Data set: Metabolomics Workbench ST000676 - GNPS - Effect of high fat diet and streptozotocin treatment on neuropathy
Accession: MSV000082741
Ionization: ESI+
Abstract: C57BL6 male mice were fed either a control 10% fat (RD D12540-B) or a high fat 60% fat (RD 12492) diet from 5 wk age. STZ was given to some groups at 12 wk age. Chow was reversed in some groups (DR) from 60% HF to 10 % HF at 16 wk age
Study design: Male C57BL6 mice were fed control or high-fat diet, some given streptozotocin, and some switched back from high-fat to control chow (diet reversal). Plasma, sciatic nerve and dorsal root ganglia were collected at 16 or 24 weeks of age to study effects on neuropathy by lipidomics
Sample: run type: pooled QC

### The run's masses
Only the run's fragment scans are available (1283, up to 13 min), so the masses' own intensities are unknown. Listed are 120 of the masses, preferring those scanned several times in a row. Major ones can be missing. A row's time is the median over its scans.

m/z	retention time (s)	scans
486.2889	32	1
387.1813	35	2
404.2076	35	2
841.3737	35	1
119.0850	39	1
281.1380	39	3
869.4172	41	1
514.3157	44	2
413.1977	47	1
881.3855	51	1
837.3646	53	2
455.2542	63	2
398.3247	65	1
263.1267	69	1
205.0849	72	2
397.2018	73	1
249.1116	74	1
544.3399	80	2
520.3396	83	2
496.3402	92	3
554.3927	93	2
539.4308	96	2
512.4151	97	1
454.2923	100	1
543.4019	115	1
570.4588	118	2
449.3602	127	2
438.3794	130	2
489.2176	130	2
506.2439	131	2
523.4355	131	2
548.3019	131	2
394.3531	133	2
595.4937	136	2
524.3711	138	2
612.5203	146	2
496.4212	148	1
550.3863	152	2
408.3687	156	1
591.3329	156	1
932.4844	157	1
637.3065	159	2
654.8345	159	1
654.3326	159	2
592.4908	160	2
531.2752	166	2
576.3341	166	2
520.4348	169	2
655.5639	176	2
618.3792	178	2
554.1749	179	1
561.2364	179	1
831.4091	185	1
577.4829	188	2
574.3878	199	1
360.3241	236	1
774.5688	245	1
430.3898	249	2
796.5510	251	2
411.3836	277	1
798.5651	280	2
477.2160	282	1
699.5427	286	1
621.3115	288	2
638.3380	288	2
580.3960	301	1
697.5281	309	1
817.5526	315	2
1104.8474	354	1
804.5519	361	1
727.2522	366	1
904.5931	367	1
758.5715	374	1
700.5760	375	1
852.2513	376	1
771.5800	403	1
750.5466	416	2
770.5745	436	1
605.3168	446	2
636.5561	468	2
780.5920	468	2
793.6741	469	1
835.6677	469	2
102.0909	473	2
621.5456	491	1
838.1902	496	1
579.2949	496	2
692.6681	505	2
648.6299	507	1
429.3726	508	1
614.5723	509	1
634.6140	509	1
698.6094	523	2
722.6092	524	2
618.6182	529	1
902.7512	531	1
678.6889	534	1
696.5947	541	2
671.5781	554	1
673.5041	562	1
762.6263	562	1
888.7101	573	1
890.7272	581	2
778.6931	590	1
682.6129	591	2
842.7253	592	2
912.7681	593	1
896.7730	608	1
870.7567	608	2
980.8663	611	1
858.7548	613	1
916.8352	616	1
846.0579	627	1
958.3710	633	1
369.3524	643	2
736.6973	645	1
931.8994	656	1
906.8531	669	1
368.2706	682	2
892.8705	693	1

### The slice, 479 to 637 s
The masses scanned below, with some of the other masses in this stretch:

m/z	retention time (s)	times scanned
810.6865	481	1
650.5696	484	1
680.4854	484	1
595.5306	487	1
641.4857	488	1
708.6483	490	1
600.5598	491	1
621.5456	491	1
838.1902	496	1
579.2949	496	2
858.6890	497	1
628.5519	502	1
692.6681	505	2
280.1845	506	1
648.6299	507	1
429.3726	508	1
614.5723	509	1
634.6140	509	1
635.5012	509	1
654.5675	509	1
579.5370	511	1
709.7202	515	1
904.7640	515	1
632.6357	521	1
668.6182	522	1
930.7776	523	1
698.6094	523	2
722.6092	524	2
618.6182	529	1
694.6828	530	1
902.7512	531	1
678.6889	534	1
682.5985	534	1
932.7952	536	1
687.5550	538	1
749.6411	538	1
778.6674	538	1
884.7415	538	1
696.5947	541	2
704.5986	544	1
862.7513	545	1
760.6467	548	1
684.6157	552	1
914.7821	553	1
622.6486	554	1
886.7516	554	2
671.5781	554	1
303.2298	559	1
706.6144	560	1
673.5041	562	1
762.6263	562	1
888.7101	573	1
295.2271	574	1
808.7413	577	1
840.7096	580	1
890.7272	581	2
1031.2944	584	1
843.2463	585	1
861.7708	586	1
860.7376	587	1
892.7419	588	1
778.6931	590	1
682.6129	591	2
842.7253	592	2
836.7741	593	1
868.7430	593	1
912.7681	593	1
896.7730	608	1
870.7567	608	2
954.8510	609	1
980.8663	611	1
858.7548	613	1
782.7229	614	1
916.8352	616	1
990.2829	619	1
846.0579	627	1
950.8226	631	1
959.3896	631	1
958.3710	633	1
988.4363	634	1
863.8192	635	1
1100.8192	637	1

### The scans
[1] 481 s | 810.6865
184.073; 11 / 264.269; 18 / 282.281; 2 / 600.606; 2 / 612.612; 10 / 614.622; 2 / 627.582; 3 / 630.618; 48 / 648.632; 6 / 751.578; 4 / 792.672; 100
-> A weak lead: HexCer 42:2;O2, C48H91NO8, [M+H]+.
Peak assignments:
- 264.269 C18H34N+
- 630.618 C42H80NO2+
- 648.632 C42H82NO3+
- 792.672 C48H90NO7+ (H2O lost)

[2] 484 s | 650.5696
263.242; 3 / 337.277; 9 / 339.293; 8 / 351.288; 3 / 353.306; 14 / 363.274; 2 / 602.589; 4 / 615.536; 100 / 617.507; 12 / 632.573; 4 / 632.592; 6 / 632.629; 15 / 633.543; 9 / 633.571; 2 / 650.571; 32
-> Likely formula C40H72O5 ([M+NH4]+, ion C40H76NO5+). Class: Glycerolipids.
Peak assignments:
- 353.306 C22H41O3+
- 615.536 C40H71O4+ (H2O + NH3 lost)
- 633.543 C40H73O5+ (NH3 lost)
- 650.571 precursor

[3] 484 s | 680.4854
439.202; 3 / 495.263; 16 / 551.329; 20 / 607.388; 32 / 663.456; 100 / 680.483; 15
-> Tentatively Tris(2,4-di-tert-butylphenyl)phosphate, CC(C)(C)c1ccc(OP(=O)(Oc2ccc(C(C)(C)C)cc2C(C)(C)C)Oc2ccc(C(C)(C)C)cc2C(C)(C)C)c(C(C)(C)C)c1 (C42H63O4P, [M+NH4]+).
Peak assignments:
- 495.263 C30H40O4P+
- 551.329 C34H48O4P+
- 607.388 C38H56O4P+ (C4H11N lost)
- 663.456 C42H64O4P+ (NH3 lost)
- 680.483 precursor
Candidates for C42H63O4P [M+NH4]+, with the chance of each:
- Tris(2,4-di-tert-butylphenyl)phosphate, CC(C)(C)c1ccc(OP(=O)(Oc2ccc(C(C)(C)C)cc2C(C)(C)C)Oc2ccc(C(C)(C)C)cc2C(C)(C)C)c(C(C)(C)C)c1: 0.61
- tris(3,5-ditert-butylphenyl) phosphate, CC(C)(C)c1cc(OP(=O)(Oc2cc(C(C)(C)C)cc(C(C)(C)C)c2)Oc2cc(C(C)(C)C)cc(C(C)(C)C)c2)cc(C(C)(C)C)c1: 0.04
- none of these: 0.35

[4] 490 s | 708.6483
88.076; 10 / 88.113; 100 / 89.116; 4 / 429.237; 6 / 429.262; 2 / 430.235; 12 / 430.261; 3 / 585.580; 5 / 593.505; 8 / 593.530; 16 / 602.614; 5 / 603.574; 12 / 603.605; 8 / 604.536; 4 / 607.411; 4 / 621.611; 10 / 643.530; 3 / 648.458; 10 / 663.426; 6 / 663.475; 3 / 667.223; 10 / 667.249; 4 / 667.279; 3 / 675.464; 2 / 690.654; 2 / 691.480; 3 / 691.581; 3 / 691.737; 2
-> Small ions: 88.113 C5H14N+, 88.076 C4H10NO+. Formula: undetermined. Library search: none.

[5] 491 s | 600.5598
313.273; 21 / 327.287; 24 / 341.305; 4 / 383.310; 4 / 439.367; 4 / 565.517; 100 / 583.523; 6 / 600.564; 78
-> diacylglycerol; DG 16:0_17:0; C36H70O5; [M+NH4]+.
Peak assignments:
- 313.273 C19H37O3+
- 341.305 C21H41O3+
- 565.517 C36H69O4+ (H2O + NH3 lost)

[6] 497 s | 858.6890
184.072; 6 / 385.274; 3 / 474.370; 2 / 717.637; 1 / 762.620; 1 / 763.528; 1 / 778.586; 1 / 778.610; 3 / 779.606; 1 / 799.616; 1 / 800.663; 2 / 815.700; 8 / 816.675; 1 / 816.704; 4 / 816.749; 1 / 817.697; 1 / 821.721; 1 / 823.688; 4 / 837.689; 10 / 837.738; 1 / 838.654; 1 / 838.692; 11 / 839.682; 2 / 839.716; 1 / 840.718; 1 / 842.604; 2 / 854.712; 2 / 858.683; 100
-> Ion formula probably C49H95NO8P+. The selected precursor is its M+2 isotope peak.

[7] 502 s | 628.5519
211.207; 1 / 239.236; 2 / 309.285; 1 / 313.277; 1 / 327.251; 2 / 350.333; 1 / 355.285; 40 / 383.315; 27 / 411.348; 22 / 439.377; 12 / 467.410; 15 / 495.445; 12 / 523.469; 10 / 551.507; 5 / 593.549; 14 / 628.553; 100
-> Ion formula C37H74NO6+; adduct and structure open. Class: Glycerolipids.
Peak assignments:
- 327.251 C19H35O4+
- 355.285 C21H39O4+
- 383.315 C23H43O4+
- 411.348 C25H47O4+
- 439.377 C27H51O4+
- 467.410 C29H55O4+
- 495.445 C34H57NO+•
- 523.469 C33H63O4+
- 628.553 precursor

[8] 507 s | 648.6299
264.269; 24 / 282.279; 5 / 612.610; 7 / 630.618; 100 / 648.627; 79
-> Likely formula C42H81NO3 ([M+H]+, ion C42H82NO3+). Class: Sphingolipids.
Peak assignments:
- 264.269 C18H34N+
- 282.279 C18H36NO+
- 612.610 C42H78NO+ (2 H2O lost)
- 630.618 C42H80NO2+ (H2O lost)
- 648.627 precursor

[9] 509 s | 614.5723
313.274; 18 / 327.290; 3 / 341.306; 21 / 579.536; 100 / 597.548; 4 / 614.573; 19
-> Fragments are those of a diacylglycerol. Mass fits DG 16:0_18:0, C37H72O5, as [M+NH4]+.
Peak assignments:
- 313.274 C19H37O3+
- 341.306 C21H41O3+
- 579.536 C37H71O4+ (H2O + NH3 lost)
- 597.548 C37H73O5+ (NH3 lost)
- 614.573 precursor

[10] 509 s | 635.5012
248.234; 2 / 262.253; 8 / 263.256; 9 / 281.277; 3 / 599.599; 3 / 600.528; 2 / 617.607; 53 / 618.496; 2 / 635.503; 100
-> Appears at about the same time as scan 9, and the two masses fit one molecule, C37H72O5, as [M+NH4]+ there and [M+K]+ here. The ion is then C37H72KO5+.

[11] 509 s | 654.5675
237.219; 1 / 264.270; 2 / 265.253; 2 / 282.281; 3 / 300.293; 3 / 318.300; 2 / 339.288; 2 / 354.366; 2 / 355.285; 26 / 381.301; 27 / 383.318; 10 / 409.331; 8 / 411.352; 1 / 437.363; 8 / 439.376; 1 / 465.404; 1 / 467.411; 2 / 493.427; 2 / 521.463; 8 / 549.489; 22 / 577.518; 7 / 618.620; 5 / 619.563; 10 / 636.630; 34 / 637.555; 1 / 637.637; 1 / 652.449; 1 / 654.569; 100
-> triacylglycerol; TG 36:1; C39H72O6; [M+NH4]+. Only the total of carbons and double bonds is known.
Peak assignments:
- 264.270 C18H34N+
- 265.253 C18H33O+
- 318.300 C18H40NO3+
- 339.288 C21H39O3+
- 355.285 C21H39O4+
- 381.301 C23H41O4+
- 383.318 C23H43O4+
- 409.331 C25H45O4+
- 437.363 C27H49O4+
- 467.411 C29H55O4+
- 493.427 C31H57O4+
- 549.489 C35H65O4+
- 577.518 C37H69O4+ (C2H7NO2 lost)
- 654.569 precursor

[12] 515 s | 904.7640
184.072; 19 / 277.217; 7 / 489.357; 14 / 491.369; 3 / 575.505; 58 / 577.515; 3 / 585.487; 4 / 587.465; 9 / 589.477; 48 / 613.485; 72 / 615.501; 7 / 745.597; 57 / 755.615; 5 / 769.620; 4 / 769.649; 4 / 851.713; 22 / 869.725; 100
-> Likely formula C55H98O8 ([M+NH4]+, ion C55H102NO8+). Class: Glycerolipids.
Peak assignments:
- 277.217 C18H29O2+
- 489.357 C30H49O5+
- 575.505 C37H67O4+
- 587.465 C37H63O5+
- 615.501 C39H67O5+
- 745.597 C46H81O7+
- 851.713 C55H95O6+ (2 H2O + NH3 lost)
- 869.725 C55H97O7+ (H2O + NH3 lost)

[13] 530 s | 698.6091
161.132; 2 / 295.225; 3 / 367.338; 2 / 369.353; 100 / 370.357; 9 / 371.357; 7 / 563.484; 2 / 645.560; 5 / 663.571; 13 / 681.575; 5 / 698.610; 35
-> Likely formula C45H76O4 ([M+NH4]+, ion C45H80NO4+). Class: Steroids and steroid derivatives.
Peak assignments:
- 369.353 C27H45+
- 645.560 C45H73O2+ (2 H2O + NH3 lost)
- 663.571 C45H75O3+ (H2O + NH3 lost)
- 698.610 precursor

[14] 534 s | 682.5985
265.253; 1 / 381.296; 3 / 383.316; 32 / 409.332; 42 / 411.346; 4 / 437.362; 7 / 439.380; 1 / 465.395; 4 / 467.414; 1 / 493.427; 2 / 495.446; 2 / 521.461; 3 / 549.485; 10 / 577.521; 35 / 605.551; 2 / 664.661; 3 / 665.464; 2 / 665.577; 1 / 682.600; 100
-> Ion formula C41H80NO6+; adduct and structure open. Class: Glycerolipids.
Peak assignments:
- 383.316 C23H43O4+
- 409.332 C25H45O4+
- 411.346 C25H47O4+
- 437.362 C27H49O4+
- 465.395 C29H53O4+
- 493.427 C31H57O4+
- 549.485 C35H65O4+
- 605.551 C39H73O4+ (C2H7NO2 lost)
- 682.600 precursor

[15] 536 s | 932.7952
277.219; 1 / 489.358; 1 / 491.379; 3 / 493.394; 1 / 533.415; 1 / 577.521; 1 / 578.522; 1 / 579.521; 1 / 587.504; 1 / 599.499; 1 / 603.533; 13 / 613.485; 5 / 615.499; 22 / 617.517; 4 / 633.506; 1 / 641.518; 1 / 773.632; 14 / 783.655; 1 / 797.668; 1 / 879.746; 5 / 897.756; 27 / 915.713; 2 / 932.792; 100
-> Ion formula probably C57H106NO8+.
Peak assignments:
- 603.533 C39H71O4+
- 615.499 C39H67O5+
- 617.517 C39H69O5+
- 773.632 C48H85O7+
- 879.746 C57H99O6+ (2 H2O + NH3 lost)
- 897.756 C57H101O7+ (H2O + NH3 lost)
- 932.792 precursor

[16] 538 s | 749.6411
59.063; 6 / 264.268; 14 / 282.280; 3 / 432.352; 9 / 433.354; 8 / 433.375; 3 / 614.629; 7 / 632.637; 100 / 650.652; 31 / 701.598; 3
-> Ion formula C45H85N2O6+; adduct and structure open. Another ion of the same compound would help confirm this.
Peak assignments:
- 264.268 C18H34N+
- 433.354 C24H49O6+
- 632.637 C42H82NO2+

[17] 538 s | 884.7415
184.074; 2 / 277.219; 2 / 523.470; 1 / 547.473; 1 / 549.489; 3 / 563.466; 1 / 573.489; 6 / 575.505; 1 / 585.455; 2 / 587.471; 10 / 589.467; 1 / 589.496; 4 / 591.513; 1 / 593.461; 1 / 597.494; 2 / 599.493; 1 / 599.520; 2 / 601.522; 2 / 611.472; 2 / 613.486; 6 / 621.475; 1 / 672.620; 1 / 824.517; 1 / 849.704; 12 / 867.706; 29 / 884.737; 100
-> Likely formula C55H94O7 ([M+NH4]+, ion C55H98NO7+). Class: Glycerolipids.
Peak assignments:
- 523.470 C33H63O4+
- 547.473 C35H63O4+
- 549.489 C35H65O4+
- 563.466 C35H63O5+
- 573.489 C37H65O4+
- 585.455 C37H61O5+
- 599.520 C36H71O6+
- 601.522 C39H69O4+
- 613.486 C39H65O5+
- 867.706 C55H95O7+ (NH3 lost)
- 884.737 precursor

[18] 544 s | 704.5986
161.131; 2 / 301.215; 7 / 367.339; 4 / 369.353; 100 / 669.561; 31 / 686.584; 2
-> Ion formula C47H78NO3+; adduct and structure open. Class: Steroids and steroid derivatives.
Peak assignments:
- 301.215 C20H29O2+
- 369.353 C27H45+
- 669.561 C47H73O2+ (H2O + NH3 lost)

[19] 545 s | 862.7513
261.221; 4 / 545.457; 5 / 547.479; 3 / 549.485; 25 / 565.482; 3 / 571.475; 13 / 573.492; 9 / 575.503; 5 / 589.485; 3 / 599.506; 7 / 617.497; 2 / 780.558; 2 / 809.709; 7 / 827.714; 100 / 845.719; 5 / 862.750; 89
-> Likely formula C53H96O7 ([M+NH4]+, ion C53H100NO7+).
Peak assignments:
- 261.221 C18H29O+
- 545.457 C35H61O4+
- 549.485 C35H65O4+
- 575.503 C37H67O4+
- 827.714 C53H95O6+ (H2O + NH3 lost)
- 845.719 C53H97O7+ (NH3 lost)
- 862.750 precursor

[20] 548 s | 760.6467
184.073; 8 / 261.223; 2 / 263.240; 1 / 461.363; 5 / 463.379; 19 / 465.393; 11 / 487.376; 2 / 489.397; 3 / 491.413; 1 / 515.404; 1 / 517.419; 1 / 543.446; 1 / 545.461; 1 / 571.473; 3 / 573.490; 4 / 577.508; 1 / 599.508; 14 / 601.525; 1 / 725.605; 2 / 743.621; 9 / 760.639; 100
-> Formula only (level 4): ion C47H86NO6+; adduct uncertain.
Peak assignments:
- 461.363 C29H49O4+
- 463.379 C29H51O4+
- 465.393 C29H53O4+
- 487.376 C31H51O4+
- 489.397 C31H53O4+
- 571.473 C37H63O4+
- 573.490 C37H65O4+
- 725.605 C47H81O5+ (H2O + NH3 lost)
- 743.621 C47H83O6+ (NH3 lost)
- 760.639 precursor

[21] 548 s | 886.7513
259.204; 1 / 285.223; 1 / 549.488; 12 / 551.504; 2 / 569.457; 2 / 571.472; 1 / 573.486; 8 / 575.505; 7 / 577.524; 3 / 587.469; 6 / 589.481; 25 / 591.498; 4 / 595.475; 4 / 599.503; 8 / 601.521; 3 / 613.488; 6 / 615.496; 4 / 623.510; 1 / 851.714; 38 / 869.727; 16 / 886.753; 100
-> Ion formula probably C55H100NO7+.
Peak assignments:
- 549.488 C35H65O4+
- 551.504 C35H67O4+
- 569.457 C37H61O4+
- 573.486 C37H65O4+
- 575.505 C37H67O4+
- 587.469 C37H63O5+
- 589.481 C37H65O5+
- 591.498 C37H67O5+
- 599.503 C39H67O4+
- 601.521 C39H69O4+
- 615.496 C39H67O5+
- 851.714 C55H95O6+ (H2O + NH3 lost)
- 869.727 C55H97O7+ (NH3 lost)
- 886.753 precursor

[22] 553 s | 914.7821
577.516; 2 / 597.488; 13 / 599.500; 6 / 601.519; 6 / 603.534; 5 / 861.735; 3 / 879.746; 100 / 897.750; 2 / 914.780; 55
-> Likely formula C57H100O7 ([M+NH4]+, ion C57H104NO7+). Class: Glycerolipids.
Peak assignments:
- 597.488 C39H65O4+
- 599.500 C39H67O4+
- 601.519 C39H69O4+
- 603.534 C39H71O4+
- 879.746 C57H99O6+ (H2O + NH3 lost)
- 914.780 precursor

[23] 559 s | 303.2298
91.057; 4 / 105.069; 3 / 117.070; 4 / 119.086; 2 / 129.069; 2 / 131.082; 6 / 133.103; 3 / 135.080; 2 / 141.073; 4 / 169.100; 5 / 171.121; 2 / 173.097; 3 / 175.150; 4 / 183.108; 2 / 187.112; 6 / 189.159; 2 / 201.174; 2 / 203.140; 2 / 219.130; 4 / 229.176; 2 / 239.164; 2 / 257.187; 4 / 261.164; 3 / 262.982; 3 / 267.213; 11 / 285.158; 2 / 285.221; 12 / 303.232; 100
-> Neutral losses: C2H6O to 257.187. Small ions: 129.069 C10H9+, 117.070 C9H9+, 105.069 C8H9+. Formula: undetermined. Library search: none.

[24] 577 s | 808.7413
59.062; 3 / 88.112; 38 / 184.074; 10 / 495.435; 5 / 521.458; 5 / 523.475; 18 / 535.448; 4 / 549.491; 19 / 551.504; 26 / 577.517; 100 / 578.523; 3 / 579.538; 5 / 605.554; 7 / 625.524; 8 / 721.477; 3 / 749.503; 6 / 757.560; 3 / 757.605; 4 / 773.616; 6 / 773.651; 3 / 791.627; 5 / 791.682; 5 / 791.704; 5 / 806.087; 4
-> Ion formula C50H98NO6+; adduct and structure open. Class: Glycerolipids.
Peak assignments:
- 521.458 C33H61O4+
- 523.475 C33H63O4+
- 551.504 C35H67O4+
- 577.517 C37H69O4+
- 605.554 C39H73O4+

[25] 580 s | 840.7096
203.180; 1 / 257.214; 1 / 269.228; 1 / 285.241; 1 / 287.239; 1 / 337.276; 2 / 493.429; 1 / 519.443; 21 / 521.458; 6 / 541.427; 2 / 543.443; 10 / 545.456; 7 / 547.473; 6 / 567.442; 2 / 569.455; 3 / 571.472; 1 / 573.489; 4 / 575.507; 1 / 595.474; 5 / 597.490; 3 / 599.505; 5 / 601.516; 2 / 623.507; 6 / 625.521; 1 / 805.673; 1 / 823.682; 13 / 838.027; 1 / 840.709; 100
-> Ion formula C53H94NO6+; adduct and structure open.
Peak assignments:
- 541.427 C35H57O4+
- 543.443 C35H59O4+
- 545.456 C35H61O4+
- 547.473 C35H63O4+
- 567.442 C37H59O4+
- 569.455 C37H61O4+
- 571.472 C37H63O4+
- 573.489 C37H65O4+
- 595.474 C39H63O4+
- 597.490 C39H65O4+
- 599.505 C39H67O4+
- 601.516 C39H69O4+
- 623.507 C41H67O4+
- 805.673 C53H89O5+ (H2O + NH3 lost)
- 823.682 C53H91O6+ (NH3 lost)
- 840.709 precursor

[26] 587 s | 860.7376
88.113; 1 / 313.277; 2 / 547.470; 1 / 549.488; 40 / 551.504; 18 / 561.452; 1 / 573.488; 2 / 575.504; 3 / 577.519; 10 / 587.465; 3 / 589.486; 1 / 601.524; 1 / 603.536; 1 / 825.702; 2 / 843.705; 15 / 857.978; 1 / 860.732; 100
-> Likely formula C53H94O7 ([M+NH4]+, ion C53H98NO7+).
Peak assignments:
- 549.488 C35H65O4+
- 551.504 C35H67O4+
- 573.488 C37H65O4+
- 575.504 C37H67O4+
- 577.519 C37H69O4+
- 587.465 C37H63O5+
- 843.705 C53H95O7+ (NH3 lost)
- 860.732 precursor

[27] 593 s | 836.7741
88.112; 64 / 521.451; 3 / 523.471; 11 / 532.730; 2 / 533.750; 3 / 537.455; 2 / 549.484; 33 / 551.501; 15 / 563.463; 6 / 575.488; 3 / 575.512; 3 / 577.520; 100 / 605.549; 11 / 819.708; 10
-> Ion formula C52H102NO6+; adduct and structure open.
Peak assignments:
- 523.471 C33H63O4+
- 551.501 C35H67O4+
- 577.520 C37H69O4+
- 605.549 C39H73O4+

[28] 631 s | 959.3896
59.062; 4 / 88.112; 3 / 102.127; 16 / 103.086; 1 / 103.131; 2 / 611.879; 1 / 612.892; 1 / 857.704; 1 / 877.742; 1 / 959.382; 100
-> Small ions: 103.086 C4H11N2O+, 102.127 C6H16N+, 88.112 C5H14N+. Formula: undetermined. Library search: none.

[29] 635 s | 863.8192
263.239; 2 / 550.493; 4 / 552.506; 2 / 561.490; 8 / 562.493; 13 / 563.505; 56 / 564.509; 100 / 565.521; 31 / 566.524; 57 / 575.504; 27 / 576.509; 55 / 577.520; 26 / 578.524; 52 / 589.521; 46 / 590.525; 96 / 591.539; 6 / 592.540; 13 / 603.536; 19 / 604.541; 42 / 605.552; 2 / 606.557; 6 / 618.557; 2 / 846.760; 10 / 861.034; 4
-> Formula: undetermined. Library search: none. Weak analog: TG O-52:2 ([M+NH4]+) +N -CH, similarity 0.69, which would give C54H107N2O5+.

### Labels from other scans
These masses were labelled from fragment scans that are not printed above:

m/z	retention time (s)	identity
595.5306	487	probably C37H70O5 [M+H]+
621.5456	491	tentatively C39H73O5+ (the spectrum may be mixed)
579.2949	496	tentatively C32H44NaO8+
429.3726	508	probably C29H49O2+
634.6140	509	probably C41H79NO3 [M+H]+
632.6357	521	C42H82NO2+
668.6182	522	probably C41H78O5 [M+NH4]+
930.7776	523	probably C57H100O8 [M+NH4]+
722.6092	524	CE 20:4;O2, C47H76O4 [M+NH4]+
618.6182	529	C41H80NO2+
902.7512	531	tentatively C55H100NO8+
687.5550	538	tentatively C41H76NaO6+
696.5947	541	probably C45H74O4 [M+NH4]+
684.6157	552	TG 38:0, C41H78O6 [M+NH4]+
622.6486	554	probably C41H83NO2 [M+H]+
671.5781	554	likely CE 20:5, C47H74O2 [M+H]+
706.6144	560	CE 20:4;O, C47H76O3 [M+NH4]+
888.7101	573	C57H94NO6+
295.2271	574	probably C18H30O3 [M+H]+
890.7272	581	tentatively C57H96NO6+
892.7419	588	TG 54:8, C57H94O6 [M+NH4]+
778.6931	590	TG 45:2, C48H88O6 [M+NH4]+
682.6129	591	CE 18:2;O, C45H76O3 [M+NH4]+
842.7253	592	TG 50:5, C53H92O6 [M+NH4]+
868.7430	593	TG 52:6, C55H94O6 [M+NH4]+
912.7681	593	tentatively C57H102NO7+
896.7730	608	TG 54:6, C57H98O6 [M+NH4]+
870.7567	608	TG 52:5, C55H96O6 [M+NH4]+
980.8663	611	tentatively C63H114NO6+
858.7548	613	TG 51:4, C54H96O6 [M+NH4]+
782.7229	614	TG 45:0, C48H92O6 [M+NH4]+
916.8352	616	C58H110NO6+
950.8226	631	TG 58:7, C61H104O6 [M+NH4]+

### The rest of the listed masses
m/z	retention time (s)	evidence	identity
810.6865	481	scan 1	tentatively HexCer 42:2;O2, C48H91NO8 [M+H]+
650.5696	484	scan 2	probably C40H72O5 [M+NH4]+
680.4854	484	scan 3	tentatively Tris(2,4-di-tert-butylphenyl)phosphate, C42H63O4P [M+NH4]+, usually a lab contaminant
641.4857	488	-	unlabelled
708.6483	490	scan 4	unlabelled
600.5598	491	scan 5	DG 16:0_17:0, C36H70O5 [M+NH4]+
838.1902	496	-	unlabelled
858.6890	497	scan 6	perhaps an isotope peak of C49H95NO8P+
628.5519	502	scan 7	C37H74NO6+
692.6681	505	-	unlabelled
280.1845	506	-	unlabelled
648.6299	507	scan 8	probably C42H81NO3 [M+H]+
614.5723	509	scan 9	DG 16:0_18:0, C37H72O5 [M+NH4]+
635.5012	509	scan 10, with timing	probably [M+K]+ of the molecule that gives 614.5723 (DG 16:0_18:0)
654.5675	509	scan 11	TG 36:1, C39H72O6 [M+NH4]+
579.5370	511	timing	probably [M+H-H2O]+ of the molecule that gives 614.5723 (DG 16:0_18:0)
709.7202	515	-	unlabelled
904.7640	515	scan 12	probably C55H98O8 [M+NH4]+
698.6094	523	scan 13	probably C45H76O4 [M+NH4]+
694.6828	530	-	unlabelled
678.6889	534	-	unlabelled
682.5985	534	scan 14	C41H80NO6+
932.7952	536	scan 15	tentatively C57H106NO8+
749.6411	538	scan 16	probably C45H85N2O6+
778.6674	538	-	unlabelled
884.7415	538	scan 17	probably C55H94O7 [M+NH4]+
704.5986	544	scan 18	C47H78NO3+
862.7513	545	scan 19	probably C53H96O7 [M+NH4]+
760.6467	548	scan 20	C47H86NO6+
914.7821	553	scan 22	probably C57H100O7 [M+NH4]+
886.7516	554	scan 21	tentatively C55H100NO7+
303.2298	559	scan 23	unlabelled
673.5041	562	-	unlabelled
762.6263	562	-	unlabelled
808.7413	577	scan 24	C50H98NO6+
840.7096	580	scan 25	C53H94NO6+
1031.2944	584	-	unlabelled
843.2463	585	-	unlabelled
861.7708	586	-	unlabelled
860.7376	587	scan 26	probably C53H94O7 [M+NH4]+
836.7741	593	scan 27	C52H102NO6+
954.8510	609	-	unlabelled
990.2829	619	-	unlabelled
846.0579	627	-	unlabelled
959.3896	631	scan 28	unlabelled
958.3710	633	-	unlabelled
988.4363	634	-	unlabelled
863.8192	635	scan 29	unlabelled
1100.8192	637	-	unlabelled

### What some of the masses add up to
- At 509 s, 3 masses probably come from one molecule, DG 16:0_18:0 (C37H72O5): 614.5723 [M+NH4]+, 635.5012 [M+K]+ and 579.5370 [M+H-H2O]+.